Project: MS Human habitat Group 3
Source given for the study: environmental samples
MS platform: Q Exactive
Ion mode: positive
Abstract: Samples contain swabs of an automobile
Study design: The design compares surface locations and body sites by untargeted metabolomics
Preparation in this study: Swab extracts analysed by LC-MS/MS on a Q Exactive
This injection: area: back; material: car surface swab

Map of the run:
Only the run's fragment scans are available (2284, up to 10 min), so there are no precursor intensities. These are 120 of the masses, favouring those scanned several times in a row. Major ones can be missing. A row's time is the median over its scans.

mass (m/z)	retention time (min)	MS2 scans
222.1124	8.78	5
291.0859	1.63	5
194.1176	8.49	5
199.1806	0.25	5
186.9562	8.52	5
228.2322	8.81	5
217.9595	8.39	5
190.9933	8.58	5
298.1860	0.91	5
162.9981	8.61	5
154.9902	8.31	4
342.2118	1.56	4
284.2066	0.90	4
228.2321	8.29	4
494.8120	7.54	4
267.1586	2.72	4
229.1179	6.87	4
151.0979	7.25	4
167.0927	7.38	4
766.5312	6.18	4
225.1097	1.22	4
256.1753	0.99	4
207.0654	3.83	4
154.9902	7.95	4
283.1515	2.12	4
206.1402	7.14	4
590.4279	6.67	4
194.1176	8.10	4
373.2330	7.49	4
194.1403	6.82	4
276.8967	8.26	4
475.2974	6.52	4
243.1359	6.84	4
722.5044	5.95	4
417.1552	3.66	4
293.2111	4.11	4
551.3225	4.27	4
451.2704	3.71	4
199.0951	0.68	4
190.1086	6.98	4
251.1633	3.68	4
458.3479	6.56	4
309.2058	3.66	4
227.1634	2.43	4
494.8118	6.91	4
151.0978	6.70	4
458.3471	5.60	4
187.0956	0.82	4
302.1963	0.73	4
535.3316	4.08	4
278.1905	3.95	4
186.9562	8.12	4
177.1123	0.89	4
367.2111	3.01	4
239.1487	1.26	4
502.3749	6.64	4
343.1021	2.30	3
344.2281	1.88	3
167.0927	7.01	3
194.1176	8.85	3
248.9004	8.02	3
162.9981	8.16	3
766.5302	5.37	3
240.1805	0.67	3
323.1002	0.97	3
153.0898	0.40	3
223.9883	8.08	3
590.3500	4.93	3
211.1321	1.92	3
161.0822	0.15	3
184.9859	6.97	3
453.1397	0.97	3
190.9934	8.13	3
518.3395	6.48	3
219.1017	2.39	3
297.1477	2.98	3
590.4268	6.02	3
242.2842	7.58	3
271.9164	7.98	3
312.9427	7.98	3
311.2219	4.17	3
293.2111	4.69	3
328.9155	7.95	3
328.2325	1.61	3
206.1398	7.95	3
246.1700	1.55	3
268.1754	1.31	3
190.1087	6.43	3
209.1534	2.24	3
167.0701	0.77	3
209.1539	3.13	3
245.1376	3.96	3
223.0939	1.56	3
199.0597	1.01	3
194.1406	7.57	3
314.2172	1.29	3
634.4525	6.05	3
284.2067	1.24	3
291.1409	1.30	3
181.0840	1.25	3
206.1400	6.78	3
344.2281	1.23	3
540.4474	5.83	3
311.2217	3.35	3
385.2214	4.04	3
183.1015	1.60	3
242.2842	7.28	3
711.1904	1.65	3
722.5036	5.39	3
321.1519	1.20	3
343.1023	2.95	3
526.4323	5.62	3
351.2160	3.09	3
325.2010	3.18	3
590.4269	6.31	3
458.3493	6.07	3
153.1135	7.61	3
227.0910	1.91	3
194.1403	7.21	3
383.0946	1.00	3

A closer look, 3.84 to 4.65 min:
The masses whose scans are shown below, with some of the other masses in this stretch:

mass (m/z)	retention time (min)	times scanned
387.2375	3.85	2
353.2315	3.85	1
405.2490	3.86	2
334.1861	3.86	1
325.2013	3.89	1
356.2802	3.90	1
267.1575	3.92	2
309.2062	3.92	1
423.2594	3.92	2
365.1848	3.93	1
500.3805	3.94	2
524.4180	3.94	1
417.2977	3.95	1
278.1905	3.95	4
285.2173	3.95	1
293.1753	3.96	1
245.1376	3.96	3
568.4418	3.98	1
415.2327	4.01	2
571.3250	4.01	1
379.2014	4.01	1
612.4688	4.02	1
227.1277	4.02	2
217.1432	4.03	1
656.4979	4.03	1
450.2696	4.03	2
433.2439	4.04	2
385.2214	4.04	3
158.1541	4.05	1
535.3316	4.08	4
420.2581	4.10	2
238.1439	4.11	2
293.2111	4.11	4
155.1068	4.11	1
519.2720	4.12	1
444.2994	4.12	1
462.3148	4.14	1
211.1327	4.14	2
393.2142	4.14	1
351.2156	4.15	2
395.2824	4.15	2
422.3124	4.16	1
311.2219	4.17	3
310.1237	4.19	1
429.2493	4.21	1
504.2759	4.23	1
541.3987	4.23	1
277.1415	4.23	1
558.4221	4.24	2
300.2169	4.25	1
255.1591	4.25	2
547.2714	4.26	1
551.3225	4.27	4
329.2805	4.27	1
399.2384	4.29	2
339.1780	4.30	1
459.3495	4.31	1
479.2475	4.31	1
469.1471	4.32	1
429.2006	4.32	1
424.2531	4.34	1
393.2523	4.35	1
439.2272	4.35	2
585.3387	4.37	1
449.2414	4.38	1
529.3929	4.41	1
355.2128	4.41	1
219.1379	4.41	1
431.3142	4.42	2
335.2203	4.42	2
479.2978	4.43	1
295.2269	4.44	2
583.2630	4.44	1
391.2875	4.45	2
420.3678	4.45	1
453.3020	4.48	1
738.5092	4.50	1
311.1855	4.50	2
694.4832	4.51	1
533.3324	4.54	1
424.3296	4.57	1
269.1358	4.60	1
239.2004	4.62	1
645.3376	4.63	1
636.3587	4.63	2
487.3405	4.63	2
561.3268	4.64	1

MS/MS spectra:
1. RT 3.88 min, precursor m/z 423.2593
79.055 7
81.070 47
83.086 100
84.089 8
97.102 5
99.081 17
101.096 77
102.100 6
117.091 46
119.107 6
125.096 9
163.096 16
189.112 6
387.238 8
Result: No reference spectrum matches. Ranked ion formulas (unconfirmed): C20H39O9+, score 0.81. The first would be C20H38O9 as [M+H]+. Under C20H39O9+: assigned ions: 387.238 C20H35O7+, 189.112 C9H17O4+, 163.096 C7H15O4+, 119.107 C6H15O2+, 117.091 C6H13O2+, 101.096 C6H13O+, 99.081 C6H11O+, 97.102 C7H13+, 83.086 C6H11+, 81.070 C6H9+, 79.055 C6H7+.

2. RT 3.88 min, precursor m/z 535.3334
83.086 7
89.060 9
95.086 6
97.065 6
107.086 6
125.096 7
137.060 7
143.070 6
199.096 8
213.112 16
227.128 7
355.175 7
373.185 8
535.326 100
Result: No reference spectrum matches. Ranked ion formulas (unconfirmed): C24H47N4O9+, score 0.12. Small ions: 107.086 C8H11+, 97.065 C6H9O+, 95.086 C7H11+, 89.060 C4H9O2+, 83.086 C6H11+.

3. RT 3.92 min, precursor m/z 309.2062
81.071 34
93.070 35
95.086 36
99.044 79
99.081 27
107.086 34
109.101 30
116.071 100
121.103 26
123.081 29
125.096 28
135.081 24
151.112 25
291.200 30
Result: The ion is C18H29O4+. Confidence 1.00.
Fragment ions:
m/z 81.071 C6H9+
m/z 93.070 C7H9+
m/z 95.086 C7H11+
m/z 99.044 C5H7O2+
m/z 99.081 C6H11O+
m/z 107.086 C8H11+
m/z 109.101 C8H13+
m/z 151.112 C10H15O+ loss of C8H14O3

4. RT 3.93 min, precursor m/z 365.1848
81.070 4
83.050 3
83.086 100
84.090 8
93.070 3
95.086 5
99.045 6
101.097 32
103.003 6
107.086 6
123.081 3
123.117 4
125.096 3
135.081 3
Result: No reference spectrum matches. Ranked ion formulas (unconfirmed): C22H25N2O3+, score 0.13. Small ions: 107.086 C8H11+, 103.003 C3H3O4+, 101.097 C6H13O+, 99.045 C5H7O2+, 83.086 C6H11+.

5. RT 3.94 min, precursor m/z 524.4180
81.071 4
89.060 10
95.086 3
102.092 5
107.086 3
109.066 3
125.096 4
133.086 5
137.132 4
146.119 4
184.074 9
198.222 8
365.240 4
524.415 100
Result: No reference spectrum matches. No formula scored well. Small ions: 137.132 C10H17+, 107.086 C8H11+, 102.092 C5H12NO+, 95.086 C7H11+, 89.060 C4H9O2+, 81.071 C6H9+.

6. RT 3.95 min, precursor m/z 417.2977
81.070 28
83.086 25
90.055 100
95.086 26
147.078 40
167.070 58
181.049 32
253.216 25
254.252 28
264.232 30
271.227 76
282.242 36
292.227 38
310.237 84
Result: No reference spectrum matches. No formula scored well. Small ions: 95.086 C7H11+, 90.055 C3H8NO2+, 83.086 C6H11+, 81.070 C6H9+.

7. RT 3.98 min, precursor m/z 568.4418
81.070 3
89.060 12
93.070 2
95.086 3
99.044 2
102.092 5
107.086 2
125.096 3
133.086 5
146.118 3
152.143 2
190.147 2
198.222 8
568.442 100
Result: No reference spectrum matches. Ranked ion formulas (unconfirmed): C29H62NO9+, score 0.68. Under C29H62NO9+: fragment formulas: 198.222 C13H28N+, 152.143 C10H18N+, 107.086 C8H11+, 99.044 C5H7O2+, 95.086 C7H11+, 93.070 C7H9+, 89.060 C4H9O2+, 81.070 C6H9+.

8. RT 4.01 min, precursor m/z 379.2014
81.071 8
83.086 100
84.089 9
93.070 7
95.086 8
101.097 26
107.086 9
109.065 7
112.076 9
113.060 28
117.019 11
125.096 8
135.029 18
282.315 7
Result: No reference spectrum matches. Ranked ion formulas (unconfirmed): C23H27N2O3+, score 0.40. Small ions: 113.060 C6H9O2+, 112.076 C6H10NO+, 109.065 C7H9O+, 107.086 C8H11+, 101.097 C6H13O+, 95.086 C7H11+, 93.070 C7H9+, 83.086 C6H11+, 81.071 C6H9+.

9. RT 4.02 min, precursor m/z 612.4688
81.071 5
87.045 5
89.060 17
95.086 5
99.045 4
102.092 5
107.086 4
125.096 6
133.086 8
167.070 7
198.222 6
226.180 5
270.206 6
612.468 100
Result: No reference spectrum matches. No formula scored well. Small ions: 107.086 C8H11+, 102.092 C5H12NO+, 99.045 C5H7O2+, 95.086 C7H11+, 89.060 C4H9O2+, 87.045 C4H7O2+, 81.071 C6H9+.

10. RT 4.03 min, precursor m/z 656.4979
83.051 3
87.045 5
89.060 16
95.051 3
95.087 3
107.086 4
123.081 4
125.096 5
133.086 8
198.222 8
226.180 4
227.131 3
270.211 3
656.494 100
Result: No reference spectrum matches. No formula scored well. Small ions: 107.086 C8H11+, 89.060 C4H9O2+, 87.045 C4H7O2+.

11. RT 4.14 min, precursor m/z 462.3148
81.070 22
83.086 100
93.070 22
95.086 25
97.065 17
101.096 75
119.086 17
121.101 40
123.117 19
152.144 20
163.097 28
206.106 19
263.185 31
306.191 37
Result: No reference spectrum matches. No formula scored well. Small ions: 152.144 C10H18N+, 123.117 C9H15+, 121.101 C9H13+, 119.086 C9H11+, 101.096 C6H13O+, 97.065 C6H9O+, 95.086 C7H11+, 93.070 C7H9+, 83.086 C6H11+, 81.070 C6H9+.

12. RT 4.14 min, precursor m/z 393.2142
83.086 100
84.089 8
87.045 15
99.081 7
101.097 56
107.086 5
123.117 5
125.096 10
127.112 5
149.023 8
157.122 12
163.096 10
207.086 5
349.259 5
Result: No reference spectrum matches. No formula scored well. Small ions: 123.117 C9H15+, 101.097 C6H13O+, 99.081 C6H11O+, 87.045 C4H7O2+, 83.086 C6H11+.

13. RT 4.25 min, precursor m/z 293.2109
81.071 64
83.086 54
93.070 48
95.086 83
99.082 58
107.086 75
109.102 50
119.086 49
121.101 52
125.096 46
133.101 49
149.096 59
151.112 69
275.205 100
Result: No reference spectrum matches. No formula scored well. Small ions: 121.101 C9H13+, 119.086 C9H11+, 109.102 C8H13+, 107.086 C8H11+, 95.086 C7H11+, 93.070 C7H9+, 83.086 C6H11+, 81.071 C6H9+.

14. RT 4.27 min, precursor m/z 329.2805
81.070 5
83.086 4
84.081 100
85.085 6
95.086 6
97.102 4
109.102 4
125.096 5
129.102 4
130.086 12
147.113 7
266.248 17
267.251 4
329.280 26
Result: Tentatively Lauroyl Lysine, CCCCCCCCCCCC(=O)NCCCCC(N)C(=O)O or a related isomer (C18H36N2O3, [M+H]+). Confidence 0.61.
Fragment ions:
m/z 81.070 C6H9+
m/z 83.086 C6H11+
m/z 84.081 C5H10N+
m/z 95.086 C7H11+
m/z 130.086 C6H12NO2+ loss of C12H25NO
m/z 147.113 C6H15N2O2+ loss of C12H22O
m/z 266.248 C17H32NO+ loss of CH5NO2
m/z 329.280 C18H37N2O3+ precursor

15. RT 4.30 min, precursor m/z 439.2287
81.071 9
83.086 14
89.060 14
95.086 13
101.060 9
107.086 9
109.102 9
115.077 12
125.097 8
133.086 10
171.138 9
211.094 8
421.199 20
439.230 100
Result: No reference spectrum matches. No formula scored well. Small ions: 109.102 C8H13+, 107.086 C8H11+, 101.060 C5H9O2+, 95.086 C7H11+, 89.060 C4H9O2+, 83.086 C6H11+, 81.071 C6H9+.

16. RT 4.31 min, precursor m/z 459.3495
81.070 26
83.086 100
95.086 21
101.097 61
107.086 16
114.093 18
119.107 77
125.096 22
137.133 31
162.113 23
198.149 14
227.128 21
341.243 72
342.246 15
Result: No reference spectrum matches. No formula scored well. Small ions: 137.133 C10H17+, 119.107 C6H15O2+, 107.086 C8H11+, 101.097 C6H13O+, 95.086 C7H11+, 83.086 C6H11+, 81.070 C6H9+.

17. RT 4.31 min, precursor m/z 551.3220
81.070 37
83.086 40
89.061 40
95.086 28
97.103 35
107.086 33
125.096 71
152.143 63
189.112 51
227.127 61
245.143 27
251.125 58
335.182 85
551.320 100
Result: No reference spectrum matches. No formula scored well. Small ions: 152.143 C10H18N+, 107.086 C8H11+, 95.086 C7H11+, 83.086 C6H11+, 81.070 C6H9+.

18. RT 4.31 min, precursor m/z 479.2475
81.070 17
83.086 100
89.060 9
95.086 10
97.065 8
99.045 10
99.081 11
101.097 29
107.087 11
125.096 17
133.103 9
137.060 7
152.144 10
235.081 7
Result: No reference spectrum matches. No formula scored well. Small ions: 152.144 C10H18N+, 101.097 C6H13O+, 99.081 C6H11O+, 99.045 C5H7O2+, 97.065 C6H9O+, 95.086 C7H11+, 89.060 C4H9O2+, 83.086 C6H11+, 81.070 C6H9+.

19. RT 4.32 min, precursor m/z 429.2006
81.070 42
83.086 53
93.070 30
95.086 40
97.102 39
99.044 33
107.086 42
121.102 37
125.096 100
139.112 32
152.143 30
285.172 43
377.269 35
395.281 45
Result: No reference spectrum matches. No formula scored well. Small ions: 152.143 C10H18N+, 121.102 C9H13+, 107.086 C8H11+, 99.044 C5H7O2+, 97.102 C7H13+, 95.086 C7H11+, 93.070 C7H9+, 83.086 C6H11+, 81.070 C6H9+.

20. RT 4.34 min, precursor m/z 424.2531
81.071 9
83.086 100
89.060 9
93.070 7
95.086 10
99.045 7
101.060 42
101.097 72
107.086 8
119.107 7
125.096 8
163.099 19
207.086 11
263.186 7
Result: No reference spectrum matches. Ranked ion formulas (unconfirmed): C19H38NO9+, score 0.67. The first would be C19H34O9 as [M+NH4]+. Under C19H38NO9+: assigned ions: 263.186 C13H27O5+, 207.086 C8H15O6+, 119.107 C6H15O2+, 107.086 C8H11+, 101.097 C6H13O+, 101.060 C5H9O2+, 99.045 C5H7O2+, 95.086 C7H11+, 93.070 C7H9+, 89.060 C4H9O2+, 83.086 C6H11+.

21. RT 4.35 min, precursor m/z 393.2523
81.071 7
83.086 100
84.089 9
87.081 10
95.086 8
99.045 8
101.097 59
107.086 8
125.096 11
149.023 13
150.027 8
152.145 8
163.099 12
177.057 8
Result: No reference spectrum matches. Ranked ion formulas (unconfirmed): C25H33N2O2+, score 0.19. Small ions: 107.086 C8H11+, 101.097 C6H13O+, 99.045 C5H7O2+, 95.086 C7H11+, 87.081 C5H11O+, 83.086 C6H11+, 81.071 C6H9+.

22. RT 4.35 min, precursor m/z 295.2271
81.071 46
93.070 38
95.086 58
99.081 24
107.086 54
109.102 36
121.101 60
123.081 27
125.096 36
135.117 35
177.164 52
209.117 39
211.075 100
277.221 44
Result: Ion C18H31O3+, likely [M+H]+ of C18H30O3; structure open. Confidence 0.97.
Fragment ions:
m/z 81.071 C6H9+
m/z 93.070 C7H9+
m/z 95.086 C7H11+
m/z 99.081 C6H11O+ loss of C12H20O2
m/z 107.086 C8H11+ loss of C10H20O3
m/z 109.102 C8H13+ loss of C10H18O3
m/z 121.101 C9H13+ loss of C9H18O3
m/z 135.117 C10H15+ loss of C8H16O3
m/z 177.164 C13H21+ loss of C5H10O3
m/z 209.117 C12H17O3+ loss of C6H14

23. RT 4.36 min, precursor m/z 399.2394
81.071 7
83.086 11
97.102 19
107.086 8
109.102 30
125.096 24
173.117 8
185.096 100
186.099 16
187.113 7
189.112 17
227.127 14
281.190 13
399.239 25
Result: Best ion formula, uncertain: C21H35O7+. This scan alone may not settle the call. Confidence 0.68.
Fragment ions:
m/z 81.071 C6H9+
m/z 83.086 C6H11+
m/z 97.102 C7H13+
m/z 107.086 C8H11+
m/z 109.102 C8H13+
m/z 173.117 C9H17O3+
m/z 185.096 C13H13O+
m/z 187.113 C13H15O+
m/z 189.112 C9H17O4+
m/z 227.127 C12H19O4+ loss of C9H16O3
m/z 281.190 C20H25O+
m/z 399.239 C21H35O7+ precursor

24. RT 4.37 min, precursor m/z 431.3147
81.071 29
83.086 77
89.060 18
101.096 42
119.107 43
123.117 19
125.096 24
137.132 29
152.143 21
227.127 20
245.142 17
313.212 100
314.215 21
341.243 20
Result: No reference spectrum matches. No formula scored well. Small ions: 152.143 C10H18N+, 137.132 C10H17+, 123.117 C9H15+, 119.107 C6H15O2+, 101.096 C6H13O+, 89.060 C4H9O2+, 83.086 C6H11+, 81.071 C6H9+.

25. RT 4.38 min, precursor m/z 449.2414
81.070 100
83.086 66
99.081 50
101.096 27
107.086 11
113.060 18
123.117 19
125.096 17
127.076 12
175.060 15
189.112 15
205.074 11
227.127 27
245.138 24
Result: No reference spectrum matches. No formula scored well. Small ions: 127.076 C7H11O2+, 123.117 C9H15+, 113.060 C6H9O2+, 107.086 C8H11+, 101.096 C6H13O+, 99.081 C6H11O+, 83.086 C6H11+, 81.070 C6H9+.

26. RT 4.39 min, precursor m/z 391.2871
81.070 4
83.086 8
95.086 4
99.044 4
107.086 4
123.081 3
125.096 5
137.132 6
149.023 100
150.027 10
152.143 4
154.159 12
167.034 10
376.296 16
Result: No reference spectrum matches. Ranked ion formulas (unconfirmed): C21H43O4S+, score 0.09. Small ions: 154.159 C10H20N+, 137.132 C10H17+, 83.086 C6H11+.

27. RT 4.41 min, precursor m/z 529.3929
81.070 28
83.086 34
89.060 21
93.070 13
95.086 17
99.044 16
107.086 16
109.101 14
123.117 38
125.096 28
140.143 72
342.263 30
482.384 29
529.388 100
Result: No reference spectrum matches. Ranked ion formulas (unconfirmed): C27H53N4O6+, score 0.09. Small ions: 140.143 C9H18N+, 123.117 C9H15+, 109.101 C8H13+, 107.086 C8H11+, 99.044 C5H7O2+, 95.086 C7H11+, 93.070 C7H9+, 89.060 C4H9O2+, 83.086 C6H11+, 81.070 C6H9+.

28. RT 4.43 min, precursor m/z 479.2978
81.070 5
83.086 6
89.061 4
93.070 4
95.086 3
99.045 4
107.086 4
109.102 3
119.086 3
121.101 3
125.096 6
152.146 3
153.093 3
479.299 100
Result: Best ion formula, uncertain: C25H44NaO7+. The call may need more than this one scan.

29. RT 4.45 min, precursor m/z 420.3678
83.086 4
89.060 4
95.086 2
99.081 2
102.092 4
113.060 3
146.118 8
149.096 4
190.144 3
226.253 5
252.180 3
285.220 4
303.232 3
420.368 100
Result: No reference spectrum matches. Ranked ion formulas (unconfirmed): C23H50NO5+, score 0.56. Under C23H50NO5+: assigned ions: 252.180 C11H26NO5+, 226.253 C15H32N+, 190.144 C9H20NO3+, 149.096 C10H13O+, 113.060 C6H9O2+, 99.081 C6H11O+, 95.086 C7H11+, 83.086 C6H11+.

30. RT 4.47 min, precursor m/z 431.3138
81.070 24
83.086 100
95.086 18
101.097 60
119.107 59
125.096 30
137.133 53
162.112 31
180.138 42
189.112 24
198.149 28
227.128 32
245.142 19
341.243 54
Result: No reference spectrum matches. No formula scored well. Small ions: 137.133 C10H17+, 119.107 C6H15O2+, 101.097 C6H13O+, 95.086 C7H11+, 83.086 C6H11+, 81.070 C6H9+.

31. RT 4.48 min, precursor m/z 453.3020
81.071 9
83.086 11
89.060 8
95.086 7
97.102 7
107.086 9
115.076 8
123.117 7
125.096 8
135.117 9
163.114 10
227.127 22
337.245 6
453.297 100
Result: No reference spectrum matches. No formula scored well. Small ions: 135.117 C10H15+, 123.117 C9H15+, 115.076 C6H11O2+, 107.086 C8H11+, 97.102 C7H13+, 95.086 C7H11+, 89.060 C4H9O2+, 83.086 C6H11+, 81.071 C6H9+.

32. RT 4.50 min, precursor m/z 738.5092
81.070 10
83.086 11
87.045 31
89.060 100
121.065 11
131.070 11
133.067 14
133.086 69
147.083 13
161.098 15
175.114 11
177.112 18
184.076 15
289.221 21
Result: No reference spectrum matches. No formula scored well. Small ions: 121.065 C8H9O+, 89.060 C4H9O2+, 87.045 C4H7O2+, 83.086 C6H11+, 81.070 C6H9+.

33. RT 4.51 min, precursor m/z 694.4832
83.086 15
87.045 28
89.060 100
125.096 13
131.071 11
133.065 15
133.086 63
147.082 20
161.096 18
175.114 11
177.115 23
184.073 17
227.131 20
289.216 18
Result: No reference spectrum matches. No formula scored well. Small ions: 131.071 C6H11O3+, 89.060 C4H9O2+, 87.045 C4H7O2+, 83.086 C6H11+.

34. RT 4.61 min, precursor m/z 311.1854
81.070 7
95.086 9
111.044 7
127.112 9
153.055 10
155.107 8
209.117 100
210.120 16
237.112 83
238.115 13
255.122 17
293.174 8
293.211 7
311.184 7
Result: Ion C17H27O5+, likely [M+H]+ of C17H26O5; structure open. Confidence 0.89.
Fragment ions:
m/z 81.070 C6H9+
m/z 95.086 C7H11+
m/z 111.044 C6H7O2+
m/z 127.112 C8H15O+ loss of C9H12O4
m/z 153.055 C8H9O3+ loss of C9H18O2
m/z 155.107 C9H15O2+ loss of C8H12O3
m/z 209.117 C12H17O3+ loss of C5H10O2
m/z 237.112 C13H17O4+ loss of C4H10O
m/z 255.122 C13H19O5+ loss of C4H8
m/z 293.174 C17H25O4+ loss of H2O
m/z 311.184 C17H27O5+ precursor

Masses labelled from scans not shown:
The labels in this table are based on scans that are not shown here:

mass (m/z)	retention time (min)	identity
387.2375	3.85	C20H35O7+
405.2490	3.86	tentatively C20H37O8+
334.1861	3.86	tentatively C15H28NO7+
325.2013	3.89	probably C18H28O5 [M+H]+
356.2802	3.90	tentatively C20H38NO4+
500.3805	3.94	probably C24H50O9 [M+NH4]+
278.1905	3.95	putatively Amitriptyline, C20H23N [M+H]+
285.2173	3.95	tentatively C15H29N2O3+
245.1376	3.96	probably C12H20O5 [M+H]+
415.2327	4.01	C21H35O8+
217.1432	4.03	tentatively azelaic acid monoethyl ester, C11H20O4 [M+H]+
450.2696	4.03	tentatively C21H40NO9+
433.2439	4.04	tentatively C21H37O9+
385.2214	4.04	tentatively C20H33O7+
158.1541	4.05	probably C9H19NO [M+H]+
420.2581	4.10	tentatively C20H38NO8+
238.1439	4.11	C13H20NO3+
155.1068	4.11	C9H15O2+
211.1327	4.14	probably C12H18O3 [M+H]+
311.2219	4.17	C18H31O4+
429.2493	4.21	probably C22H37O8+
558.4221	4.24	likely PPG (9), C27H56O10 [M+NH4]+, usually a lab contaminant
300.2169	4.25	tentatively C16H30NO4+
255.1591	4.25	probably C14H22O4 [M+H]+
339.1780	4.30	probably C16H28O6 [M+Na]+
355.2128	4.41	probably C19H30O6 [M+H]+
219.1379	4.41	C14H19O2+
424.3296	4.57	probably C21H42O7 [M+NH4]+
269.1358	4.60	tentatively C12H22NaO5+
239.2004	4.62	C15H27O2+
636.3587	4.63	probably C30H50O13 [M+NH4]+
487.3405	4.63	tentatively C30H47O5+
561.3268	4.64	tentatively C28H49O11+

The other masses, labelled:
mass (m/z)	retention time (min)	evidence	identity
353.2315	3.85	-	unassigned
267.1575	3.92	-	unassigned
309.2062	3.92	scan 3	C18H29O4+
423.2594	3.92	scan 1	unassigned
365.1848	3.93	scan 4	unassigned
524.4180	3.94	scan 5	unassigned
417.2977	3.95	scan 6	unassigned
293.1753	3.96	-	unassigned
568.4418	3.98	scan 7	unassigned
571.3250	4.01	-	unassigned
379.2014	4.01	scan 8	unassigned
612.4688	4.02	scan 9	unassigned
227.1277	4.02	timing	probably [M+H-H2O]+ of the molecule that gives 245.1376 (C12H20O5)
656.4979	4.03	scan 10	unassigned
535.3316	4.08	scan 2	unassigned
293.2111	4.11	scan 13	unassigned
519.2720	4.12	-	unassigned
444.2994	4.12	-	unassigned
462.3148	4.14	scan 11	unassigned
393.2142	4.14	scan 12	unassigned
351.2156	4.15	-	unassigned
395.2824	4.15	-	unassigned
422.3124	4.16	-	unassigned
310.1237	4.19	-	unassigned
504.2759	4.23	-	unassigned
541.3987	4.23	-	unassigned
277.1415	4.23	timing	probably [M+Na]+ of the molecule that gives 255.1591 (C14H22O4)
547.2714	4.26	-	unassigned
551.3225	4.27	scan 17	unassigned
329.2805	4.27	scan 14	tentatively Lauroyl Lysine or an isomer, C18H36N2O3 [M+H]+
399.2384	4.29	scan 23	tentatively C21H35O7+
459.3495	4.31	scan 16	unassigned
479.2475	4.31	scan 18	unassigned
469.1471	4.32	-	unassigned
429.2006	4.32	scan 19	unassigned
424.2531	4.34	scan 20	unassigned
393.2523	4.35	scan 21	unassigned
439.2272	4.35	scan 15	unassigned
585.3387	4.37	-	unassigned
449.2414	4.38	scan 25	unassigned
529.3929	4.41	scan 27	unassigned
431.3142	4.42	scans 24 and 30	unassigned
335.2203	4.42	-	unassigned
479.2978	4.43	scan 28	tentatively C25H44NaO7+
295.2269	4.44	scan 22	probably C18H30O3 [M+H]+
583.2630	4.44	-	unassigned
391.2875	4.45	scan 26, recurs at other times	unassigned (perhaps background, or a peak's tail)
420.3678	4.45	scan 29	unassigned
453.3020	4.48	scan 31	unassigned
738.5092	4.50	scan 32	unassigned
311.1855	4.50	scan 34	probably C17H26O5 [M+H]+
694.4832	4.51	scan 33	unassigned
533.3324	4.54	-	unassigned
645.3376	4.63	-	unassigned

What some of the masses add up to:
- At 3.96 min, 2 masses probably come from one molecule, C12H20O5: 245.1376 [M+H]+ and 227.1277 [M+H-H2O]+.
- At 4.25 min, 2 masses probably come from one molecule, C14H22O4: 255.1591 [M+H]+ and 277.1415 [M+Na]+.